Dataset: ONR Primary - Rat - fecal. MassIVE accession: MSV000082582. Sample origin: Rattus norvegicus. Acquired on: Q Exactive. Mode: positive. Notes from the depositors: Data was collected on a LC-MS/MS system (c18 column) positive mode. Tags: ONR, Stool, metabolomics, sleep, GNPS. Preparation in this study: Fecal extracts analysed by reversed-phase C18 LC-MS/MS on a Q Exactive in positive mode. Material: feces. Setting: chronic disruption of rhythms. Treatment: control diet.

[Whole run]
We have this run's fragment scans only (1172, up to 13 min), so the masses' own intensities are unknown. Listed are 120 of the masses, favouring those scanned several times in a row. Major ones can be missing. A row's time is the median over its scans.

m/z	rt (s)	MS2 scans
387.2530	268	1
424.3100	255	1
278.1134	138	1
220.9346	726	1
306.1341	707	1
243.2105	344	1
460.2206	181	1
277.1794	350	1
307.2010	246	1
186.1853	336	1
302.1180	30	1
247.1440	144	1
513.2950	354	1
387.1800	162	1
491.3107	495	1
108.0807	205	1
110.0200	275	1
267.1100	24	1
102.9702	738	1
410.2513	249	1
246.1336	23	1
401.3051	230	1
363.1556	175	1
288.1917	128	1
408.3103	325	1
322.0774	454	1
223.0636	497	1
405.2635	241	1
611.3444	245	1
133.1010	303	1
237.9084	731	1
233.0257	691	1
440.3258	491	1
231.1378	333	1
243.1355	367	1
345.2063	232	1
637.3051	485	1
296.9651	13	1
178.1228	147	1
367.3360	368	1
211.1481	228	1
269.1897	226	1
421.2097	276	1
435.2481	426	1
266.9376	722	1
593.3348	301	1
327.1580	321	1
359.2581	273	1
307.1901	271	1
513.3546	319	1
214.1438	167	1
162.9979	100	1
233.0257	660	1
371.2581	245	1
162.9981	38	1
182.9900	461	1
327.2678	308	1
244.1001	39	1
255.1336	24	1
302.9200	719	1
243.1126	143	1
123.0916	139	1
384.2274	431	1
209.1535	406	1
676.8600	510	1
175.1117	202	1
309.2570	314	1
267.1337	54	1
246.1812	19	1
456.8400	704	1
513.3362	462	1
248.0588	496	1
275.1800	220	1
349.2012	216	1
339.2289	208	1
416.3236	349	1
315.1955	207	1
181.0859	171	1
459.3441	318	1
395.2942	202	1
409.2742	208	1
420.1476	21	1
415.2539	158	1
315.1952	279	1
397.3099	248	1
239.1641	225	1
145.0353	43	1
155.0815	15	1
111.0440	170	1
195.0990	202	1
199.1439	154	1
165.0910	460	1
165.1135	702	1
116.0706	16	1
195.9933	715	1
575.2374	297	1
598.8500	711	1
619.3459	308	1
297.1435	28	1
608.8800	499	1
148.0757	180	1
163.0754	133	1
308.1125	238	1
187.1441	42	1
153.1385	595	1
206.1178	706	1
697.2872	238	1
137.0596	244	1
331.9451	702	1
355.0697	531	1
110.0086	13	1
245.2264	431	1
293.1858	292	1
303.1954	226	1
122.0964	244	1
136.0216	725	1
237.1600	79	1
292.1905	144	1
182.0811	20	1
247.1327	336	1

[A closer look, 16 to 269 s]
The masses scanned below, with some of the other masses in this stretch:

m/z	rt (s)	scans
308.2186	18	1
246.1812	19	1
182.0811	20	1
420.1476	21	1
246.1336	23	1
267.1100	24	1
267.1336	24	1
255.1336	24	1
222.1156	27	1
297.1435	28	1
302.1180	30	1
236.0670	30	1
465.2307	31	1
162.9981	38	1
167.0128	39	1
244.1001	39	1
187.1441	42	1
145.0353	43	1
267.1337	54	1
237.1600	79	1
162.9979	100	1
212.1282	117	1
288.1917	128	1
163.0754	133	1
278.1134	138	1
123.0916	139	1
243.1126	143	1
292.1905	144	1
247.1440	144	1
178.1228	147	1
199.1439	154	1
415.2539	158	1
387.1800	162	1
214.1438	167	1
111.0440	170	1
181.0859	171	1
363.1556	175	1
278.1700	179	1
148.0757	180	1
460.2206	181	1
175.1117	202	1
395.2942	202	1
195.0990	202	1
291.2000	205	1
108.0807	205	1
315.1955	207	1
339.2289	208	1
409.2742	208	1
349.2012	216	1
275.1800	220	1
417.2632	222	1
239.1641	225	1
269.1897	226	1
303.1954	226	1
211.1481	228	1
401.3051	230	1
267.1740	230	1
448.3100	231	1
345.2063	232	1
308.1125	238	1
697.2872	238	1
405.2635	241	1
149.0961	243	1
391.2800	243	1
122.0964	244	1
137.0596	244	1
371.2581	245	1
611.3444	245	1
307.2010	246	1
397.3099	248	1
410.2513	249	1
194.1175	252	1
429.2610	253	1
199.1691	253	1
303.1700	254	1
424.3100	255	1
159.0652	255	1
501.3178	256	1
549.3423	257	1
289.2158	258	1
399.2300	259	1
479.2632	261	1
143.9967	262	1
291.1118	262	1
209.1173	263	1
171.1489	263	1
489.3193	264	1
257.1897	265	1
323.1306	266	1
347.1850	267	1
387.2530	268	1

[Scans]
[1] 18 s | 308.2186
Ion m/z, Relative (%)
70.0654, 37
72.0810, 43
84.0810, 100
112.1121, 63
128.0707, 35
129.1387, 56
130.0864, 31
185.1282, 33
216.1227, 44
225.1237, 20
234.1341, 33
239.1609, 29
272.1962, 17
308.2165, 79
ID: Small ions: 129.1387 C7H17N2+, 112.1121 C7H14N+, 84.0810 C5H10N+, 72.0810 C4H10N+, 70.0654 C4H8N+. No confident formula. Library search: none.

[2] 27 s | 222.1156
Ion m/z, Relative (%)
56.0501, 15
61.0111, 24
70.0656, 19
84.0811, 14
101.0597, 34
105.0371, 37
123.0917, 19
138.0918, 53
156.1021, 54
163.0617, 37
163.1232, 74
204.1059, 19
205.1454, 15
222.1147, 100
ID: Mass differences fit H2O to 204.1059. Ion C9H20NO3S+, likely [M+H]+ of C9H19NO3S; structure open.

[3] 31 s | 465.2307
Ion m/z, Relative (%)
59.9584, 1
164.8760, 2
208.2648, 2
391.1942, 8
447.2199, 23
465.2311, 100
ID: Mass differences fit H2O to 447.2199. Candidate ion formulas, none certain: C25H37O6S+, score 0.85. The first would be C25H36O6S as [M+H]+. Under C25H37O6S+: fragments: 447.2199 C25H35O5S+, 391.1942 C22H31O4S+. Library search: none.

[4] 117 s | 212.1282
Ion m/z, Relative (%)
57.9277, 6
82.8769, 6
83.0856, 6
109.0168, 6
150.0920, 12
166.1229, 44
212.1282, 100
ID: Mass differences fit CH2O2 to 166.1229, C5H7NO3 to 83.0856. Fragments: 166.1229 C10H16NO+, 150.0920 C9H12NO+. Ion C11H18NO3+, likely [M+H]+ of C11H17NO3; structure open.

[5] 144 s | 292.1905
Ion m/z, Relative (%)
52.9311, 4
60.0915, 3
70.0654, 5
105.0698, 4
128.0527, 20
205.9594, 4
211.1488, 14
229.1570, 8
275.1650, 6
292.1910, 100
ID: Mass differences fit NH3 to 275.1650. Ion formula probably C17H26NO3+.

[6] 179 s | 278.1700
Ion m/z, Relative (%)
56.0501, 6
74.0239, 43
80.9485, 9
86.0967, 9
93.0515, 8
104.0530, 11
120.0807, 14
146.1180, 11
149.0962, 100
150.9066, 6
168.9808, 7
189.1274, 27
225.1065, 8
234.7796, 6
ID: Small ions: 146.1180 C7H16NO2+, 120.0807 C8H10N+, 86.0967 C5H12N+, 74.0239 C2H4NO2+, 56.0501 C3H6N+. No confident formula. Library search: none.

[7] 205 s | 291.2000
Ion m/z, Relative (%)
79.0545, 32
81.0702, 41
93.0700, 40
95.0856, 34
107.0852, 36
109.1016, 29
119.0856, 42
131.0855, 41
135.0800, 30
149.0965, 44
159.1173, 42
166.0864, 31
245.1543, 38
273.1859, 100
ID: Small ions: 81.0702 C6H9+, 79.0545 C6H7+. No confident formula. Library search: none.

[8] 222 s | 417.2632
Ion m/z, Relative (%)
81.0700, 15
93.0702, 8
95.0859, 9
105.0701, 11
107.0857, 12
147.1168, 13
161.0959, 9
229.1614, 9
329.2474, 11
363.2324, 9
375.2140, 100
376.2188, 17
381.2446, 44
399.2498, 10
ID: Ion formula probably C25H37O5+. A better scan would help confirm this.

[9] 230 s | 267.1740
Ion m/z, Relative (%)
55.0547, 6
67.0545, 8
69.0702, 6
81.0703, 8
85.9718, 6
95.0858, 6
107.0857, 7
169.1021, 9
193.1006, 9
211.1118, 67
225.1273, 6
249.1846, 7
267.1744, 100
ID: Mass differences fit C4H8 to 211.1118. Fragments: 211.1118 C15H15O+, 193.1006 C15H13+, 169.1021 C13H13+, 107.0857 C8H11+, 81.0703 C6H9+, 67.0545 C5H7+. [M+H-H2O]+ of C19H24O2, probably Methyltrienolone, CC1(O)CCC2C3CCC4=CC(=O)CCC4=C3C=CC21C. Class: Steroids and steroid derivatives.
Possible structures for C19H24O2 [M+H-H2O]+ (probability): Methyltrienolone, CC1(O)CCC2C3CCC4=CC(=O)CCC4=C3C=CC21C (87%); none of these (13%)

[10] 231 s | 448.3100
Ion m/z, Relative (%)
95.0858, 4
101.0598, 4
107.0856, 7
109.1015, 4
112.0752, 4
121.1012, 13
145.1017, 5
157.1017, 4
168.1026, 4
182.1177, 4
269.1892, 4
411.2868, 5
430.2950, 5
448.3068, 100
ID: Small ions: 157.1017 C12H13+, 145.1017 C11H13+, 121.1012 C9H13+, 109.1015 C8H13+, 107.0856 C8H11+. No confident formula. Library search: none.

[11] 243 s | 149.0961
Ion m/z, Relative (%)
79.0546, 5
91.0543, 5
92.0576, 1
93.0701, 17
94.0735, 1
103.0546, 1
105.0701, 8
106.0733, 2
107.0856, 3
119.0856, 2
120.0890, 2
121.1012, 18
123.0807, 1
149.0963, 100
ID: Mass differences fit CO to 121.1012, CH2O to 119.0856, C2H2O to 107.0856. Ion C10H13O+, likely [M+H]+ of C10H12O; structure open.
Possible structures for C10H12O [M+H]+ (probability): Mesitaldehyde, Cc1cc(C)c(C=O)c(C)c1 (5%); Cuminaldehyde, CC(C)c1ccc(C=O)cc1 (3%); 2,4,5-trimethylbenzaldehyde, Cc1cc(C)c(C=O)cc1C (3%); none of these (89%)

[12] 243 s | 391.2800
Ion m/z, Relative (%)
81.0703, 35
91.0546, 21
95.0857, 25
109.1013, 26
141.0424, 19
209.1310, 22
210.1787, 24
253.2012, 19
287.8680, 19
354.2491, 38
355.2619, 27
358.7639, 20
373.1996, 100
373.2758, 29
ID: Small ions: 109.1013 C8H13+, 95.0857 C7H11+, 91.0546 C7H7+, 81.0703 C6H9+. No confident formula. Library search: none.

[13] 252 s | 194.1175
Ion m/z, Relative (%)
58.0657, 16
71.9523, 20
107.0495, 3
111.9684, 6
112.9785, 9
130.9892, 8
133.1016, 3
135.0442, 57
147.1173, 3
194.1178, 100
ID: Mass differences fit C3H9N to 135.0442. Ion C11H16NO2+, likely [M]+ of C11H16NO2; structure open.
Possible structures for C11H16NO2 [M]+ (probability): (4-carboxyphenyl)methyl-trimethylazanium, C[N+](C)(C)Cc1ccc(C(=O)O)cc1 (48%); (3-carboxyphenyl)methyl-trimethylazanium, C[N+](C)(C)Cc1cccc(C(=O)O)c1 (3%); none of these (49%)

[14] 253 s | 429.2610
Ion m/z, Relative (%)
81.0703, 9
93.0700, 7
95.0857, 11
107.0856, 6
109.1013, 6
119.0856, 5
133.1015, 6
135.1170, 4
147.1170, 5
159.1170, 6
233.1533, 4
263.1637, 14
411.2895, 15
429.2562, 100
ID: Small ions: 133.1015 C10H13+, 109.1013 C8H13+, 95.0857 C7H11+, 93.0700 C7H9+, 81.0703 C6H9+. No confident formula. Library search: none.

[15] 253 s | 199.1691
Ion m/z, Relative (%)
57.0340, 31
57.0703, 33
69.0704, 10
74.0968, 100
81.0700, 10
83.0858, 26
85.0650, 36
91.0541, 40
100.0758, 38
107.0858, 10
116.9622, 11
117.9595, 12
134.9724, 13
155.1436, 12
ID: Ion C12H23O2+, likely [M+H]+ of C12H22O2; structure open.

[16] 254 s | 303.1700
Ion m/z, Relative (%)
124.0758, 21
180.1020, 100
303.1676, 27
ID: Assigned product ions: 180.1020 C10H14NO2+, 124.0758 C7H10NO+. Ion formula probably C17H23N2O3+.

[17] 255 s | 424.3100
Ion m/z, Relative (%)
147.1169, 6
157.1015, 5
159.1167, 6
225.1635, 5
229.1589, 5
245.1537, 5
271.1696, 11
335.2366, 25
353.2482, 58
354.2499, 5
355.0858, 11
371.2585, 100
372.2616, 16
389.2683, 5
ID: Small ions: 159.1167 C12H15+, 157.1015 C12H13+, 147.1169 C11H15+. No confident formula. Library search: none.

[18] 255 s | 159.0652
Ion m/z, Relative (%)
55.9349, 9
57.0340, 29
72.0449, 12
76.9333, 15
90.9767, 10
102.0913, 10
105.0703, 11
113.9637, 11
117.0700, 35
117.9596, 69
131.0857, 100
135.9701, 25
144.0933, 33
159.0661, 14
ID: Ion formula probably C7H11O4+. A better scan would help confirm this.

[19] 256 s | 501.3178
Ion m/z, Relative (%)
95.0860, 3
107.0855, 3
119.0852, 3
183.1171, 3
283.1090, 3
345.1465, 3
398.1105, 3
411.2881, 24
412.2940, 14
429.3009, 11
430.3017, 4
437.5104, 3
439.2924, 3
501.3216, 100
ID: Ion formula probably C28H46NaO6+.

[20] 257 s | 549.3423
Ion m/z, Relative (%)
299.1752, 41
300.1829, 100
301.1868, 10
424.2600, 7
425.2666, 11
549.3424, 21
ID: Ion formula probably C32H45N4O4+. Class: Tetrapyrroles and derivatives. A better scan would help confirm this.

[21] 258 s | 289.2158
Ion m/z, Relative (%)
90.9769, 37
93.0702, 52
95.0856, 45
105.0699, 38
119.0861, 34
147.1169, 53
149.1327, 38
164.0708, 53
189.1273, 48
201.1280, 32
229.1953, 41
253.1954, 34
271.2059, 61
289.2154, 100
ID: Mass differences fit H2O to 271.2059, 2 H2O to 253.1954, C2H4O2 to 229.1953. Small ions: 149.1327 C11H17+, 147.1169 C11H15+, 105.0699 C8H9+, 95.0856 C7H11+, 93.0702 C7H9+. No confident formula. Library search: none.

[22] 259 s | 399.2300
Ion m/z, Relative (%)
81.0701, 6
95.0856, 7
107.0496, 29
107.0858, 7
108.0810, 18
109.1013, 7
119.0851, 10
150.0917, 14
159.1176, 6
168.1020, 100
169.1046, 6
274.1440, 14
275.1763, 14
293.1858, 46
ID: Ion C23H31N2O4+, likely [M+H]+ of C23H30N2O4; structure open.

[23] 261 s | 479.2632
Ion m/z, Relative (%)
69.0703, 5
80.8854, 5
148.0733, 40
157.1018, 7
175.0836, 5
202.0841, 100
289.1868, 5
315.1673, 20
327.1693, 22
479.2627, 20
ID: Small ions: 157.1018 C12H13+, 69.0703 C5H9+. No confident formula. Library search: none.

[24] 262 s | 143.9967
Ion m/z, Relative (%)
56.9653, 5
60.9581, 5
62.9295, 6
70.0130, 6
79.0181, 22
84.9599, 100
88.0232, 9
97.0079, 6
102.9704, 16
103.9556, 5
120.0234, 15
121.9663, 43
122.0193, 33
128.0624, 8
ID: Reads as inorganic or metal-containing ion. A better scan would help confirm this.

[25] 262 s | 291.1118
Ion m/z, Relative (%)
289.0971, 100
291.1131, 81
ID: Ion formula probably C18H15N2O2+. A better scan would help confirm this.

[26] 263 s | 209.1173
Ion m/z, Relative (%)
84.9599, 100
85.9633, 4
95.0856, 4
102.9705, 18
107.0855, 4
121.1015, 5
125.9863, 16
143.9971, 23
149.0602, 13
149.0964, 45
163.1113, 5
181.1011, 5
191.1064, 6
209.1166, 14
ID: Mass differences fit C2H4O2 to 149.0964. Fragments: 191.1064 C12H15O2+, 163.1113 C11H15O+, 149.0964 C10H13O+, 149.0602 C9H9O2+. Composition C12H17O3+; not identified further. Some main peaks are unassigned, so the spectrum may be mixed.

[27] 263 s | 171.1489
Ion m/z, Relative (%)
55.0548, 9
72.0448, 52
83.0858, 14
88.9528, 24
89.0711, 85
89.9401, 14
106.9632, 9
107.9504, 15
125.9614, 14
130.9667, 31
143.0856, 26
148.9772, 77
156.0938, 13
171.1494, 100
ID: Tentatively 3-Cyclohexyl-1,1-dimethylurea, CN(C)C(=O)NC1CCCCC1 (C9H18N2O, [M+H]+).

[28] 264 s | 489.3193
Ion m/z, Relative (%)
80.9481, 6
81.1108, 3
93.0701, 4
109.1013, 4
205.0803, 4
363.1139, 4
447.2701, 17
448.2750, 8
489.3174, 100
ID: Ion formula probably C27H46NaO6+.

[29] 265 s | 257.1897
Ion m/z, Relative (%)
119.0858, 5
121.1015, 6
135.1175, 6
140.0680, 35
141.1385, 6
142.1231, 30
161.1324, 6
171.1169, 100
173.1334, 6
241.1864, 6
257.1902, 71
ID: Assigned product ions: 173.1334 C13H17+, 171.1169 C13H15+, 161.1324 C12H17+. Ion formula probably C18H25O+.
Possible structures for C18H24O [M+H]+ (probability): 3,5,5,6,7,7-hexamethyl-3,6-dihydro-2H-s-indacen-1-one, CC1CC(=O)c2cc3c(cc21)C(C)(C)C(C)C3(C)C (27%); 1-(1,1,2,6-tetramethyl-3-propan-2-ylinden-5-yl)ethanone, CC(=O)c1cc2c(cc1C)C(C)(C)C(C)=C2C(C)C (8%); none of these (65%)

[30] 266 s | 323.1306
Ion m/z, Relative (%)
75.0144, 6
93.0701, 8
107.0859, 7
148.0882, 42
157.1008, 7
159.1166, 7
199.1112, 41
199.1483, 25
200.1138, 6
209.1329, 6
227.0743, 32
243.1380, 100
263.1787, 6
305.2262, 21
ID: Small ions: 159.1166 C12H15+, 157.1008 C12H13+, 107.0859 C8H11+, 93.0701 C7H9+. Candidate ion formulas, none certain: C17H23O4S+, score 0.29. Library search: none.

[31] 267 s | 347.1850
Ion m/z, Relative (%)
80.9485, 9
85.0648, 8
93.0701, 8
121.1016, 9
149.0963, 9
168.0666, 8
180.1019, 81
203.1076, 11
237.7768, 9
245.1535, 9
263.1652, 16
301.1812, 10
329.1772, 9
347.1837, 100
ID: Assigned ions: 301.1812 C19H25O3+, 263.1652 C16H23O3+, 203.1076 C13H15O2+. Ion formula probably C20H27O5+.

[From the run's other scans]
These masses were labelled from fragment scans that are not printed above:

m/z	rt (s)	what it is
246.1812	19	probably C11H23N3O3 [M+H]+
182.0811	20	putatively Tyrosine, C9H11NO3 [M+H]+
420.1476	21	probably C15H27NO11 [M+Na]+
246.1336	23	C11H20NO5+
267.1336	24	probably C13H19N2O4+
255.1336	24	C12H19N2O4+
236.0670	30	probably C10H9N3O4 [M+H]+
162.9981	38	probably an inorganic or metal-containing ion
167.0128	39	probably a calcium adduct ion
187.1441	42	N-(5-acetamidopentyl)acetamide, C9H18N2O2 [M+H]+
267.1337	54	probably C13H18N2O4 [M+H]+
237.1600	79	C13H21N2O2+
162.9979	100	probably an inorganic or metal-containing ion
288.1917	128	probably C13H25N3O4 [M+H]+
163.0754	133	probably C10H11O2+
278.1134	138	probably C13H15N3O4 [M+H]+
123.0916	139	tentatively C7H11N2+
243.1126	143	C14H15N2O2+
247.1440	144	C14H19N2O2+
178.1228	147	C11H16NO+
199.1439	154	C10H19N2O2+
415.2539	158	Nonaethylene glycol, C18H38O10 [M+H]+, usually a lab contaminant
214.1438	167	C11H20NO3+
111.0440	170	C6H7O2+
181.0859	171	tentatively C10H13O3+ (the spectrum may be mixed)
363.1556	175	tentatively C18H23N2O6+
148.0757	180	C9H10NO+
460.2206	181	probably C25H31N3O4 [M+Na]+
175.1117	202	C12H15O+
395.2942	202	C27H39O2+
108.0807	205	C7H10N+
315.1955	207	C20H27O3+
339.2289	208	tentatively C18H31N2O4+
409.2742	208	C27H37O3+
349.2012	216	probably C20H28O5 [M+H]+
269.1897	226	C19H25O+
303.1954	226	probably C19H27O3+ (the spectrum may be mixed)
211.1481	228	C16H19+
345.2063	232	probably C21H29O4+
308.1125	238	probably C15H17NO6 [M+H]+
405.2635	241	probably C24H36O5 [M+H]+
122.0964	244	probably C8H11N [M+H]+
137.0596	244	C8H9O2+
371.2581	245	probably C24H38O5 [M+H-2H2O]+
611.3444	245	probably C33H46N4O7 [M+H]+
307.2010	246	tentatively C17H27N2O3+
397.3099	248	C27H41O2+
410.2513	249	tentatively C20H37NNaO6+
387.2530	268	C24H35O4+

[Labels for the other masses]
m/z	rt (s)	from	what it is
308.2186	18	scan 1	no label
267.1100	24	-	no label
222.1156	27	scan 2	probably C9H19NO3S [M+H]+
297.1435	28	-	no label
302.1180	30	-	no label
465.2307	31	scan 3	no label
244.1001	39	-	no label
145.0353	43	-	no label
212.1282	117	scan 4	probably C11H17NO3 [M+H]+
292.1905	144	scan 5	tentatively C17H26NO3+
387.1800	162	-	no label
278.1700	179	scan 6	no label
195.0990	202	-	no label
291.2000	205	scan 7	no label
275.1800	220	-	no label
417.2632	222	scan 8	tentatively C25H37O5+
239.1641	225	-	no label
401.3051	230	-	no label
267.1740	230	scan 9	likely Methyltrienolone, C19H24O2 [M+H-H2O]+
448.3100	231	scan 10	no label
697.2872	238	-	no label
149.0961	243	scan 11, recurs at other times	probably C10H12O [M+H]+ (perhaps background, or a peak's tail)
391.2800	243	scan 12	no label
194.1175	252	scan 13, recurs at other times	probably C11H16NO2 [M]+ (perhaps background, or a peak's tail)
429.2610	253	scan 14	no label
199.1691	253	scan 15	probably C12H22O2 [M+H]+
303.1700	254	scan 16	tentatively C17H23N2O3+
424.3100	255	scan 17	no label
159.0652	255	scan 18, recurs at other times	tentatively C7H11O4+ (perhaps background, or a peak's tail)
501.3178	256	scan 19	tentatively C28H46NaO6+
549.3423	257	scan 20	tentatively C32H45N4O4+
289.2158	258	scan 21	no label
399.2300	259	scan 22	probably C23H30N2O4 [M+H]+
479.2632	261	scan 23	no label
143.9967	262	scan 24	probably an inorganic or metal-containing ion
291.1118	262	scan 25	tentatively C18H15N2O2+
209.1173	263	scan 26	probably C12H17O3+ (the spectrum may be mixed)
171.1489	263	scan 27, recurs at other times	tentatively 3-Cyclohexyl-1,1-dimethylurea, C9H18N2O [M+H]+ (perhaps background, or a peak's tail)
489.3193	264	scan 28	tentatively C27H46NaO6+
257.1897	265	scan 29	tentatively C18H25O+
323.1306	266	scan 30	no label
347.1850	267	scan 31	tentatively C20H27O5+